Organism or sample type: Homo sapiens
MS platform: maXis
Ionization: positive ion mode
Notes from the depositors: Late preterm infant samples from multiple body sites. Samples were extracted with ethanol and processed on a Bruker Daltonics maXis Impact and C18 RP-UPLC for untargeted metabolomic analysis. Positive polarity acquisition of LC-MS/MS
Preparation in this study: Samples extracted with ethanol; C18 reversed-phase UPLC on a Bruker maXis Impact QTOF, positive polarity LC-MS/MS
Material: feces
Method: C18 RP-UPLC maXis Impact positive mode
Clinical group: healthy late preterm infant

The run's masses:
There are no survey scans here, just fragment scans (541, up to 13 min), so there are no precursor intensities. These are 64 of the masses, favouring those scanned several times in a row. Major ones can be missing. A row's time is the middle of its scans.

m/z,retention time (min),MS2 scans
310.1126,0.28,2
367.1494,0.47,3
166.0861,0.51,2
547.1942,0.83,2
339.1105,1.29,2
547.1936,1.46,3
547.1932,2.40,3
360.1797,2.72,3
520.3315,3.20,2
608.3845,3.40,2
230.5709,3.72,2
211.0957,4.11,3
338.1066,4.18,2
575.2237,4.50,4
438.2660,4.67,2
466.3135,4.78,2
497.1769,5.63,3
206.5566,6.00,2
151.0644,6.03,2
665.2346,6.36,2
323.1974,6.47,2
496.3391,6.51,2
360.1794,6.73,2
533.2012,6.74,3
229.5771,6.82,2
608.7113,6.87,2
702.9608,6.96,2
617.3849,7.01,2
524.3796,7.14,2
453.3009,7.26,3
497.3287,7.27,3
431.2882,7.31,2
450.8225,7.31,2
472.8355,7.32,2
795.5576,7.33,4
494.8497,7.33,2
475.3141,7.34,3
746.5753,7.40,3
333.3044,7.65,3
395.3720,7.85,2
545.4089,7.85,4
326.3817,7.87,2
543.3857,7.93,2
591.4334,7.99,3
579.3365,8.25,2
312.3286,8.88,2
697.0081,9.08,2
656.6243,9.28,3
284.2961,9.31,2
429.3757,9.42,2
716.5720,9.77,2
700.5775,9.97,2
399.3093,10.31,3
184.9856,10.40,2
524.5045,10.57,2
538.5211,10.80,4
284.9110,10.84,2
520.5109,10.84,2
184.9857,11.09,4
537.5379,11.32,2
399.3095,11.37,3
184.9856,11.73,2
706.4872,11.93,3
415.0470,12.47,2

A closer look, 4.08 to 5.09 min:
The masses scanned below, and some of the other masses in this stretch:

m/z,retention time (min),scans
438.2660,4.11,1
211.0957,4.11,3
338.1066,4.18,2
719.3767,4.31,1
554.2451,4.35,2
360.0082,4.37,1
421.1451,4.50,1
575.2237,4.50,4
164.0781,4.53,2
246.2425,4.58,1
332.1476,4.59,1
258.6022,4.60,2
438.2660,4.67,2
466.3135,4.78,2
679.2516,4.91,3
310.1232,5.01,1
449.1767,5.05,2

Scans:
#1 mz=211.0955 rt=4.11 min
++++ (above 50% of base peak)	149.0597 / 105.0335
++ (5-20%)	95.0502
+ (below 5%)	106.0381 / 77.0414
Tentatively 2-(2-Hydroxyethoxy)ethyl benzoate, O=C(OCCOCCO)c1ccccc1 or a related isomer (C11H14O4, [M+H]+). Class: Benzene and substituted derivatives.
Ranked candidates for C11H14O4 [M+H]+: 2-(2-Hydroxyethoxy)ethyl benzoate, O=C(OCCOCCO)c1ccccc1 (44%) | something else (56%)
Fragment ions: 105.0335: C7H5O+ (C4H10O3 lost) | 149.0597: C9H9O2+ (C2H6O2 lost)

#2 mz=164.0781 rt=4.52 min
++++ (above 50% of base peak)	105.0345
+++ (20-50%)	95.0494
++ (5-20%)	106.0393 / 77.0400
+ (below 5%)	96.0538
Composition C10H11O2+; not identified further. What was isolated is the M+1 isotope of that ion.

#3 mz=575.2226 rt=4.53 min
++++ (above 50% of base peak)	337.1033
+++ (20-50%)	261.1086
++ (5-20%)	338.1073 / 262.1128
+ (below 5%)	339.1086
Ion formula probably C31H36NaO9+.
Fragment ions: 261.1086: C13H18NaO4+ | 337.1033: C18H18NaO5+

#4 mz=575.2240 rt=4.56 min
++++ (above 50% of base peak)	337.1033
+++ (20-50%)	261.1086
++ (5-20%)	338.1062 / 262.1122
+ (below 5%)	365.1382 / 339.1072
Ion formula probably C31H36NaO9+.
Fragment ions: 261.1086: C13H18NaO4+ | 337.1033: C18H18NaO5+

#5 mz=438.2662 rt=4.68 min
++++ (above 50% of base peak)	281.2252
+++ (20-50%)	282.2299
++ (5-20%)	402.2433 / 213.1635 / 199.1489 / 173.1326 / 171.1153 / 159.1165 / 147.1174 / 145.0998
C24H40NO4S+; most likely C24H39NO4S as [M+H]+. No structure assigned. Class: Steroids and steroid derivatives.
Fragment ions: 147.1174: C11H15+ | 159.1165: C12H15+ | 173.1326: C13H17+ | 213.1635: C16H21+ | 281.2252: C21H29+

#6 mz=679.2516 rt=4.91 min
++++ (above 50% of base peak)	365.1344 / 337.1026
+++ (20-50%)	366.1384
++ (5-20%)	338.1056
Candidate ion formulas, none certain: C26H44N2NaO17+ 0.12. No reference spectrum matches.

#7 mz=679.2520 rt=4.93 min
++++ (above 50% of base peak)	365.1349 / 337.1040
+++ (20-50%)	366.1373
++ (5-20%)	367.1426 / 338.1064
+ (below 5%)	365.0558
Candidate ion formulas, none certain: C26H44N2NaO17+ 0.10. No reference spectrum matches.

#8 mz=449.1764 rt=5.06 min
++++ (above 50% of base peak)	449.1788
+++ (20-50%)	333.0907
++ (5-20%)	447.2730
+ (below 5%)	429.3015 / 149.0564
Ion formula probably C21H30NaO9+. A better scan would help confirm this.

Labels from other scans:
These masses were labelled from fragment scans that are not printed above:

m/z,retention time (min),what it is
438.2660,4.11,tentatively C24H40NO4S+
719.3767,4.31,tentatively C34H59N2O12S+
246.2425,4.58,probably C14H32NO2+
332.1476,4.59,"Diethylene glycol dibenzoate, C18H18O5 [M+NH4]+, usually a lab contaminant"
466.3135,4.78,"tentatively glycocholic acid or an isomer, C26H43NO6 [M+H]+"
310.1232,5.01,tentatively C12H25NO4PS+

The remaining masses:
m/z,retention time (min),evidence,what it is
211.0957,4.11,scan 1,"tentatively 2-(2-Hydroxyethoxy)ethyl benzoate or an isomer, C11H14O4 [M+H]+, usually a lab contaminant"
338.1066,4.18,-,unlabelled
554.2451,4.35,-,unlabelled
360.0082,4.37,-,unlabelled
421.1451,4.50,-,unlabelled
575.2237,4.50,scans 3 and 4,tentatively C31H36NaO9+
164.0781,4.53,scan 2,perhaps an isotope peak of C10H11O2+
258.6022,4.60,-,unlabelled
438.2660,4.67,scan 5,probably C24H39NO4S [M+H]+
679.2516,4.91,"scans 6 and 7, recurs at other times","unlabelled (perhaps background, or a peak's tail)"
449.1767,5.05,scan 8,tentatively C21H30NaO9+